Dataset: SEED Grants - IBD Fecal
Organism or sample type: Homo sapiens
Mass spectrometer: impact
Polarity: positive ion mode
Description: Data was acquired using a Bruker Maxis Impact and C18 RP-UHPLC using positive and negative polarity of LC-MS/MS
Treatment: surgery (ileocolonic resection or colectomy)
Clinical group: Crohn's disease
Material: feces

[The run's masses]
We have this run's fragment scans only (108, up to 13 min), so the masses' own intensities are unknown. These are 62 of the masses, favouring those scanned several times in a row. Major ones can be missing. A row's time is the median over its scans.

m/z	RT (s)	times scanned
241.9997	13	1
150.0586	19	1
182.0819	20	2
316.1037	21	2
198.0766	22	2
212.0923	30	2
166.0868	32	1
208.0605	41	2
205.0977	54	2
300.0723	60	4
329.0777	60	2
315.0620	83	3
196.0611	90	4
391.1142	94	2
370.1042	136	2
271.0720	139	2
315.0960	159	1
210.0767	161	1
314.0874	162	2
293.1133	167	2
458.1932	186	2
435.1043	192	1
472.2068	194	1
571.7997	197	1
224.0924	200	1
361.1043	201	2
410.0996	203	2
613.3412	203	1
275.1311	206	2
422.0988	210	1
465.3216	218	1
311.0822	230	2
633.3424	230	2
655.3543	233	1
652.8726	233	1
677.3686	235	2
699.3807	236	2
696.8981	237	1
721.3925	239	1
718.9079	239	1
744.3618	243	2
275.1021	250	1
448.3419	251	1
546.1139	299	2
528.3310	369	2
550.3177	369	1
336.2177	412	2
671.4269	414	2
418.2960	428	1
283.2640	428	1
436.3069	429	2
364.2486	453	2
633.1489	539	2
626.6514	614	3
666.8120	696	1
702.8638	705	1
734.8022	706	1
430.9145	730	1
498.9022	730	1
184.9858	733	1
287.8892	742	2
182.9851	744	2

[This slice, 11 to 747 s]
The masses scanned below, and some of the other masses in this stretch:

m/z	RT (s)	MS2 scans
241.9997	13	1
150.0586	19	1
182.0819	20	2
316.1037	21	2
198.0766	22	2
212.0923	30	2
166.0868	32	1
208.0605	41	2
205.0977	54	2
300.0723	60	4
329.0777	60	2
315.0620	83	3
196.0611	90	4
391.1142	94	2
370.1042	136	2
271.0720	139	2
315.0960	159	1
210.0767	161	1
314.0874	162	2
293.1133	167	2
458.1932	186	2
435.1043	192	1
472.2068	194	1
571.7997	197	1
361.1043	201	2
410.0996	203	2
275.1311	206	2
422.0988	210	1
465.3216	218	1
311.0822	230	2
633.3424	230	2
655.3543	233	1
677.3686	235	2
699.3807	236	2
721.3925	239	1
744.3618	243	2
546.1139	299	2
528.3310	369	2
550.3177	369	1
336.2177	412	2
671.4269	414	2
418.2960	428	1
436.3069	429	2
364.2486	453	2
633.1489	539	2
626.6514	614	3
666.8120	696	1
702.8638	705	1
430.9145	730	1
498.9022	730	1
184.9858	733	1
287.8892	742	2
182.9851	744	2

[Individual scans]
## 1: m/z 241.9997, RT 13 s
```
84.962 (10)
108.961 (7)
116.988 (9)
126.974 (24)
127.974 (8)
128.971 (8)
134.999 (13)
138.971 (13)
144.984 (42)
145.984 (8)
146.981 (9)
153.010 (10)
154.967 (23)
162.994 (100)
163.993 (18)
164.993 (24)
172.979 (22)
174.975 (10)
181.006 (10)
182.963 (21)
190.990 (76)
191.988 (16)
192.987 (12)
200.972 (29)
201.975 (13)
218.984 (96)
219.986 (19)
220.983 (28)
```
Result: Likely inorganic or metal-containing ion. (p = 0.80)

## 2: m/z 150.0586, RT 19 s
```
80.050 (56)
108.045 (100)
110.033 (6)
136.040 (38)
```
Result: Ion formula C5H12NO2S+; adduct and structure open. This scan alone may not settle the call. Much of the strong signal is not assigned to this ion.

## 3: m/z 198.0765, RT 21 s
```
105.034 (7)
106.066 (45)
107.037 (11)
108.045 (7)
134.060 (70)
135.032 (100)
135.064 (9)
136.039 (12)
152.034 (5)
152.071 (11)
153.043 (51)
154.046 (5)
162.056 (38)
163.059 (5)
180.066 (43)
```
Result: Tentatively 2-hydroxy-5-(2-hydroxyethylamino)benzoic acid, O=C(O)c1cc(NCCO)ccc1O (C9H11NO4, [M+H]+). (p = 0.67). Likely class: Benzene and substituted derivatives.
Fragment ions: 105.034 C7H5O+ (loss of C2H7NO3) | 106.066 C7H8N+ (loss of C2H4O4) | 108.045 C6H6NO+ (loss of C3H6O3) | 134.060 C8H8NO+ (loss of CH2O2 + H2O) | 152.034 C7H6NO3+ (loss of C2H6O) | 152.071 C8H10NO2+ (loss of CH2O2) | 162.056 C9H8NO2+ (loss of 2 H2O) | 180.066 C9H10NO3+ (loss of H2O)
Candidates for C9H11NO4 [M+H]+, with the chance of each: 0.67 2-hydroxy-5-(2-hydroxyethylamino)benzoic acid, O=C(O)c1cc(NCCO)ccc1O | 0.33 not listed

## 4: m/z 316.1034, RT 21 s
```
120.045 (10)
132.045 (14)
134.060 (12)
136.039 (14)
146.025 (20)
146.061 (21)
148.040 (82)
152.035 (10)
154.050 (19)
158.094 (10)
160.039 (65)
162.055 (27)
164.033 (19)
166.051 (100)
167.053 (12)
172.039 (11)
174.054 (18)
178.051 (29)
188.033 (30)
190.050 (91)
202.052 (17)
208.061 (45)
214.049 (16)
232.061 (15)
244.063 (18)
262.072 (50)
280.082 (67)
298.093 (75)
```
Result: Ion C13H18NO8+, likely [M+H]+ of C13H17NO8; structure open. (p = 1.00).
Fragment ions: 120.045 C7H6NO+ | 132.045 C8H6NO+ | 134.060 C8H8NO+ | 136.039 C7H6NO2+ | 146.061 C9H8NO+ | 148.040 C8H6NO2+ | 152.035 C7H6NO3+ | 154.050 C7H8NO3+ | 160.039 C9H6NO2+ | 162.055 C9H8NO2+ | 164.033 C8H6NO3+ | 172.039 C10H6NO2+ | 174.054 C10H8NO2+ | 188.033 C10H6NO3+ | 190.050 C10H8NO3+ | 208.061 C10H10NO4+ | 214.049 C12H8NO3+ | 232.061 C12H10NO4+ | 262.072 C13H12NO5+ (loss of 3 H2O) | 280.082 C13H14NO6+ (loss of 2 H2O) | 298.093 C13H16NO7+ (loss of H2O)
Candidates for C13H17NO8 [M+H]+, with the chance of each: 0.11 O=C(O)c1cccc(O)c1NCC(=O)C(O)C(O)C(O)CO (in silico) | 0.04 O=C(O)c1cccc(O)c1NCC1(O)OC(CO)C(O)C1O (in silico) | 0.85 not listed

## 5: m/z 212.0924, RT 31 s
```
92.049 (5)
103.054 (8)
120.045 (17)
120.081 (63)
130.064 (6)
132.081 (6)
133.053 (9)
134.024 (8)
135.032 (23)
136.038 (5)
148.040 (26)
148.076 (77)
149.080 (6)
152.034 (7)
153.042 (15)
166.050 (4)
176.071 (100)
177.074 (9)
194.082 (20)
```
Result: Ion C10H14NO4+, likely [M+H]+ of C10H13NO4; structure open. (p = 1.00). Likely class: Benzene and substituted derivatives.
Fragment ions: 92.049 C6H6N+ | 103.054 C8H7+ | 120.045 C7H6NO+ (loss of C3H8O3) | 120.081 C8H10N+ (loss of C2H4O4) | 130.064 C9H8N+ | 132.081 C9H10N+ (loss of CH4O4) | 134.024 C7H4NO2+ | 136.038 C7H6NO2+ (loss of C3H8O2) | 148.040 C8H6NO2+ | 148.076 C9H10NO+ (loss of CH2O2 + H2O) | 152.034 C7H6NO3+ (loss of C3H8O) | 166.050 C8H8NO3+ (loss of C2H6O) | 176.071 C10H10NO2+ (loss of 2 H2O) | 194.082 C10H12NO3+ (loss of H2O)
Candidates for C10H13NO4 [M+H]+, with the chance of each: 0.17 CC(O)CNc1cc(C(=O)O)ccc1O | 0.10 CC(O)CNc1c(O)cccc1C(=O)O | 0.07 CC(O)CNc1ccc(O)c(C(=O)O)c1 (in silico) | 0.66 not listed

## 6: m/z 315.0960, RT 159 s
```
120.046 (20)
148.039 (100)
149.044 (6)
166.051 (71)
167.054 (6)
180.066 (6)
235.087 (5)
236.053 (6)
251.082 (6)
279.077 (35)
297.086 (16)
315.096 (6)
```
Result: Best ion formula, uncertain: C14H16N2NaO5+. Another ion of the same compound would help confirm this. (p = 0.64).
Fragment ions: 148.039 C8H6NO2+ | 166.051 C8H8NO3+ | 180.066 C9H10NO3+ | 297.086 C14H14N2NaO4+ (loss of H2O) | 315.096 C14H16N2NaO5+ (precursor)

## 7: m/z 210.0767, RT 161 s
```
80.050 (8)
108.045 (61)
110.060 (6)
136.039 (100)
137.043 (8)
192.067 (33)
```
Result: Likely 2-hydroxy-5-(propanoylamino)benzoic acid, CCC(=O)Nc1ccc(O)c(C(=O)O)c1 (C10H11NO4, [M+H]+). (p = 0.79). Likely class: Benzene and substituted derivatives.
Fragment ions: 80.050 C5H6N+ | 108.045 C6H6NO+ | 110.060 C6H8NO+ | 136.039 C7H6NO2+ (loss of C3H6O2)
Candidates for C10H11NO4 [M+H]+, with the chance of each: 0.79 2-hydroxy-5-(propanoylamino)benzoic acid, CCC(=O)Nc1ccc(O)c(C(=O)O)c1 | 0.21 not listed

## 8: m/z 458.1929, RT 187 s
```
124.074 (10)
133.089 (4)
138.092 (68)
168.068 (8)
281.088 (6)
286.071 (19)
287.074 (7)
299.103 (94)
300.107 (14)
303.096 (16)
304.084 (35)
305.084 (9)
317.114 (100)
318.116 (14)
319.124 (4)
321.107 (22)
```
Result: Best ion formula, uncertain: C23H28N3O7+. (p = 0.82).
Fragment ions: 124.074 C7H10NO+ | 138.092 C8H12NO+ | 286.071 C15H12NO5+ | 299.103 C16H15N2O4+ | 303.096 C15H15N2O5+ | 321.107 C15H17N2O6+

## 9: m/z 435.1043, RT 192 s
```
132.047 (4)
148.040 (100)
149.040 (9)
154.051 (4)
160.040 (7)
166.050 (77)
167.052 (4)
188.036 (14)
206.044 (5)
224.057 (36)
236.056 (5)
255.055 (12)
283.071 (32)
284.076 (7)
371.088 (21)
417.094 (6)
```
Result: Ion C19H19N2O10+, likely [M+H]+ of C19H18N2O10; structure open. (p = 0.73).
Fragment ions: 148.040 C8H6NO2+ | 166.050 C8H8NO3+ | 206.044 C10H8NO4+ | 236.056 C11H10NO5+ | 283.071 C15H11N2O4+ | 371.088 C18H15N2O7+ (loss of CH2O2 + H2O) | 417.094 C19H17N2O9+ (loss of H2O)

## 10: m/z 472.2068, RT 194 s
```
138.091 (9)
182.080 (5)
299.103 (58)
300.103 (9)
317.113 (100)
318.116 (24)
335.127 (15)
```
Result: Best ion formula, uncertain: C24H30N3O7+. (p = 0.51).
Fragment ions: 138.091 C8H12NO+ | 182.080 C9H12NO3+ | 317.113 C16H17N2O5+ | 335.127 C21H19O4+

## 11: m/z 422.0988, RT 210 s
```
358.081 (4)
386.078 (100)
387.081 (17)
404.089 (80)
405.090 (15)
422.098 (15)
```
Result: Best ion formula, uncertain: C21H16N3O7+. (p = 0.66).
Fragment ions: 358.081 C20H12N3O4+ (loss of CH2O2 + H2O) | 386.078 C21H12N3O5+ (loss of 2 H2O) | 404.089 C21H14N3O6+ (loss of H2O) | 422.098 C21H16N3O7+ (precursor)

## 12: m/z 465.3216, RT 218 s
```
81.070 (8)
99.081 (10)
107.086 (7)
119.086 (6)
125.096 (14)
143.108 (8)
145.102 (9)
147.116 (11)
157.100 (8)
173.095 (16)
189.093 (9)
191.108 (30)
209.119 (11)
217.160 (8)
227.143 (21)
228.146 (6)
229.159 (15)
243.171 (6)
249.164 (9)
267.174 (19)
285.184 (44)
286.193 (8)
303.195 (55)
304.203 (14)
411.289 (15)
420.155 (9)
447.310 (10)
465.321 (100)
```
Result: Ion C27H45O6+, likely [M+H]+ of C27H44O6; structure open. (p = 0.77). Likely class: Steroids and steroid derivatives.
Fragment ions: 81.070 C6H9+ | 99.081 C6H11O+ | 107.086 C8H11+ | 119.086 C9H11+ | 125.096 C8H13O+ | 143.108 C8H15O2+ | 145.102 C11H13+ | 147.116 C11H15+ | 157.100 C12H13+ | 173.095 C12H13O+ | 191.108 C12H15O2+ | 217.160 C15H21O+ | 227.143 C16H19O+ | 229.159 C16H21O+ | 249.164 C19H21+ | 303.195 C19H27O3+ | 411.289 C27H39O3+ (loss of 3 H2O) | 447.310 C27H43O5+ (loss of H2O) | 465.321 C27H45O6+ (precursor)
Candidates for C27H44O6 [M+H]+, with the chance of each: 0.14 CC(C)(O)CCC(O)C(C)(O)C1CCC2C3=CC(=O)C4CC(O)C(O)CC4(C)C3CCC21C | 0.05 Ecdysone, CC(C(O)CCC(C)(C)O)C1CCC2(O)C3=CC(=O)C4CC(O)C(O)CC4(C)C3CCC12C | 0.03 2-Deoxy-20-hydroxyecdysone, CC(C)(O)CCC(O)C(C)(O)C1CCC2(O)C3=CC(=O)C4CC(O)CCC4(C)C3CCC12C | 0.78 not listed

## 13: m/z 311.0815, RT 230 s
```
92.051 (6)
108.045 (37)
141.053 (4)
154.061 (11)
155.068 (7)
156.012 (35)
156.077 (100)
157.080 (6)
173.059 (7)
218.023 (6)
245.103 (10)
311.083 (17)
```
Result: Likely Sulfadimethoxine, COc1cc(NS(=O)(=O)c2ccc(N)cc2)nc(OC)n1 (C12H14N4O4S, [M+H]+). (p = 0.79). Likely class: Benzene and substituted derivatives.
Fragment ions: 92.051 C6H6N+ | 108.045 C6H6NO+ | 154.061 C6H8N3O2+ | 156.012 C6H6NO2S+ | 156.077 C6H10N3O2+ | 218.023 C6H8N3O4S+ (loss of C6H7N) | 245.103 C12H13N4O2+ (loss of H2O2S) | 311.083 C12H15N4O4S+ (precursor)
Candidates for C12H14N4O4S [M+H]+, with the chance of each: 0.79 Sulfadimethoxine, COc1cc(NS(=O)(=O)c2ccc(N)cc2)nc(OC)n1 | 0.09 sulphamoprine, COc1cc(OC)nc(NS(=O)(=O)c2ccc(N)cc2)n1 | 0.05 Sulfadoxine, COc1ncnc(NS(=O)(=O)c2ccc(N)cc2)c1OC | 0.07 not listed

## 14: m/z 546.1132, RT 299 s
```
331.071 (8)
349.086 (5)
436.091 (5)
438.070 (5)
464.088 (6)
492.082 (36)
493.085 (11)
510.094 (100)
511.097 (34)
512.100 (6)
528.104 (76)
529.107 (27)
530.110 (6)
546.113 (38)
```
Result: Ion C27H20N3O10+, likely [M+H]+ of C27H19N3O10; structure open. (p = 0.88).
Fragment ions: 331.071 C19H11N2O4+ | 436.091 C25H14N3O5+ | 464.088 C26H14N3O6+ | 492.082 C27H14N3O7+ (loss of 3 H2O) | 510.094 C27H16N3O8+ (loss of 2 H2O) | 528.104 C27H18N3O9+ (loss of H2O) | 546.113 C27H20N3O10+ (precursor)
Candidates for C27H19N3O10 [M+H]+, with the chance of each: 0.17 O=C(O)c1cc(N=C2C=C(Nc3ccc(O)c(C(=O)O)c3)C(=Nc3ccc(O)c(C(=O)O)c3)C=C2O)ccc1O | 0.83 not listed

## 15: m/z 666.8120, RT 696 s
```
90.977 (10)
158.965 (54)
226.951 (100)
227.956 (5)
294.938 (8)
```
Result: Likely inorganic or metal-containing ion. (p = 0.80)

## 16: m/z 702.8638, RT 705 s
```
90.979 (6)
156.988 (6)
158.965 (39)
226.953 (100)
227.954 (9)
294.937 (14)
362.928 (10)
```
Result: Likely salt cluster ion. This scan alone may not settle the call. (p = 0.72)

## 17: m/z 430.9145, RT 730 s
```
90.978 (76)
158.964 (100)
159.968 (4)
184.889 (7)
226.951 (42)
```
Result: Likely salt cluster ion. (p = 0.84)

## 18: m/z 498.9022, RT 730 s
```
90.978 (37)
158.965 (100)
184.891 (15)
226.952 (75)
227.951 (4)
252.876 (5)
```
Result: Likely salt cluster ion. (p = 0.96)

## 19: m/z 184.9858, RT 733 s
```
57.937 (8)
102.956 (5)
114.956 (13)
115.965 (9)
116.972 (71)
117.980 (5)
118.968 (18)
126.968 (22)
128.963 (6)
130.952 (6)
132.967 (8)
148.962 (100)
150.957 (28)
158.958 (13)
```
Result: Likely inorganic or metal-containing ion. (p = 0.80)

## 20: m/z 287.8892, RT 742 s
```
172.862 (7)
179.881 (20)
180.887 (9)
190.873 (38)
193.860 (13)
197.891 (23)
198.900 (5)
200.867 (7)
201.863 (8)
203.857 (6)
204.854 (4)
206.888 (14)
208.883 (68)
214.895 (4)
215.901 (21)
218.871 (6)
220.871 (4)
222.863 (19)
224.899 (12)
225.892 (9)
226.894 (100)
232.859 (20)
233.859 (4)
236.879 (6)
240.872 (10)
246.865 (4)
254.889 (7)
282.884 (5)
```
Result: Likely inorganic or metal-containing ion. (p = 0.80)

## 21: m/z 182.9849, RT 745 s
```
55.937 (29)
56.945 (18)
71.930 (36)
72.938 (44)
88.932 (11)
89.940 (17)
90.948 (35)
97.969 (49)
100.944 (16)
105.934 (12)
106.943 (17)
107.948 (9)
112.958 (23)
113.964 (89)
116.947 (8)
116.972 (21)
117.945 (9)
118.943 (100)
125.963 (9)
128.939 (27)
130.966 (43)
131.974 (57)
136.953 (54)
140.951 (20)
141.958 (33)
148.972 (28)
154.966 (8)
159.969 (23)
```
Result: Likely inorganic or metal-containing ion. (p = 0.80)

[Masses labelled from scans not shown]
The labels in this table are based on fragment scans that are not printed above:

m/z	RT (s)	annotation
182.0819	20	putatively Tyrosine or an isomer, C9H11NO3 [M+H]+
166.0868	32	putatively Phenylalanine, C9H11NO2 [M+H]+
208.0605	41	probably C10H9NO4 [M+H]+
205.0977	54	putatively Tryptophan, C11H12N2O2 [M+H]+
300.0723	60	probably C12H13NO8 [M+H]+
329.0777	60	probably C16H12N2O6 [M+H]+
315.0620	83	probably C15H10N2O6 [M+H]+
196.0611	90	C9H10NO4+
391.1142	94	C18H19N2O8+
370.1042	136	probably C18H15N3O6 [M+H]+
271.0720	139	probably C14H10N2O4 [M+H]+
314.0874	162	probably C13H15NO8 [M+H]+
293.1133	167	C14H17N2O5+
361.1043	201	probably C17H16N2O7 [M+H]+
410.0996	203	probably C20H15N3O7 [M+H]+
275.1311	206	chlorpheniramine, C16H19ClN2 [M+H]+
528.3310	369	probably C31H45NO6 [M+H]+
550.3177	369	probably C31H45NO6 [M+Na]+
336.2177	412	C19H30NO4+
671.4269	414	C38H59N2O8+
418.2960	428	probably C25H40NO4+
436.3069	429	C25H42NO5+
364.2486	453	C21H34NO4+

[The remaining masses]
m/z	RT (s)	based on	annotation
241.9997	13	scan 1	probably an inorganic or metal-containing ion
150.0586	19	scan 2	probably C5H12NO2S+ (the spectrum may be mixed)
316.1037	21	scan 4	probably C13H17NO8 [M+H]+
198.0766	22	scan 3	tentatively 2-hydroxy-5-(2-hydroxyethylamino)benzoic acid, C9H11NO4 [M+H]+
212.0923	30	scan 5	probably C10H13NO4 [M+H]+
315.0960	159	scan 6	tentatively C14H16N2NaO5+
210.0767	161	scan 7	likely 2-hydroxy-5-(propanoylamino)benzoic acid, C10H11NO4 [M+H]+
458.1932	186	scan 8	tentatively C23H28N3O7+
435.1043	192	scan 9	probably C19H18N2O10 [M+H]+
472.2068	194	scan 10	tentatively C24H30N3O7+
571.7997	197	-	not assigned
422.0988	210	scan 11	tentatively C21H16N3O7+
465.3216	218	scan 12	probably C27H44O6 [M+H]+
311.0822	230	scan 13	likely Sulfadimethoxine, C12H14N4O4S [M+H]+, often an added standard
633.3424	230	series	probably an ethoxylated polymer, one of a series 44.026 Da apart in neutral mass
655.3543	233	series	probably an ethoxylated polymer, one of a series 44.026 Da apart in neutral mass
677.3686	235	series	probably an ethoxylated polymer, one of a series 44.026 Da apart in neutral mass
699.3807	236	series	probably an ethoxylated polymer, one of a series 44.026 Da apart in neutral mass
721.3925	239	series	probably an ethoxylated polymer, one of a series 44.026 Da apart in neutral mass
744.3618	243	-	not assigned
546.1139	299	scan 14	probably C27H19N3O10 [M+H]+
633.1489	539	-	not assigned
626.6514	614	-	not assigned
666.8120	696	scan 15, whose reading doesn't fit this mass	not assigned
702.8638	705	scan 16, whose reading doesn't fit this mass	not assigned
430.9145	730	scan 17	probably a salt cluster ion
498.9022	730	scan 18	probably a salt cluster ion
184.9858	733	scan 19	probably an inorganic or metal-containing ion
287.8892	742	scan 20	probably an inorganic or metal-containing ion
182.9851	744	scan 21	probably an inorganic or metal-containing ion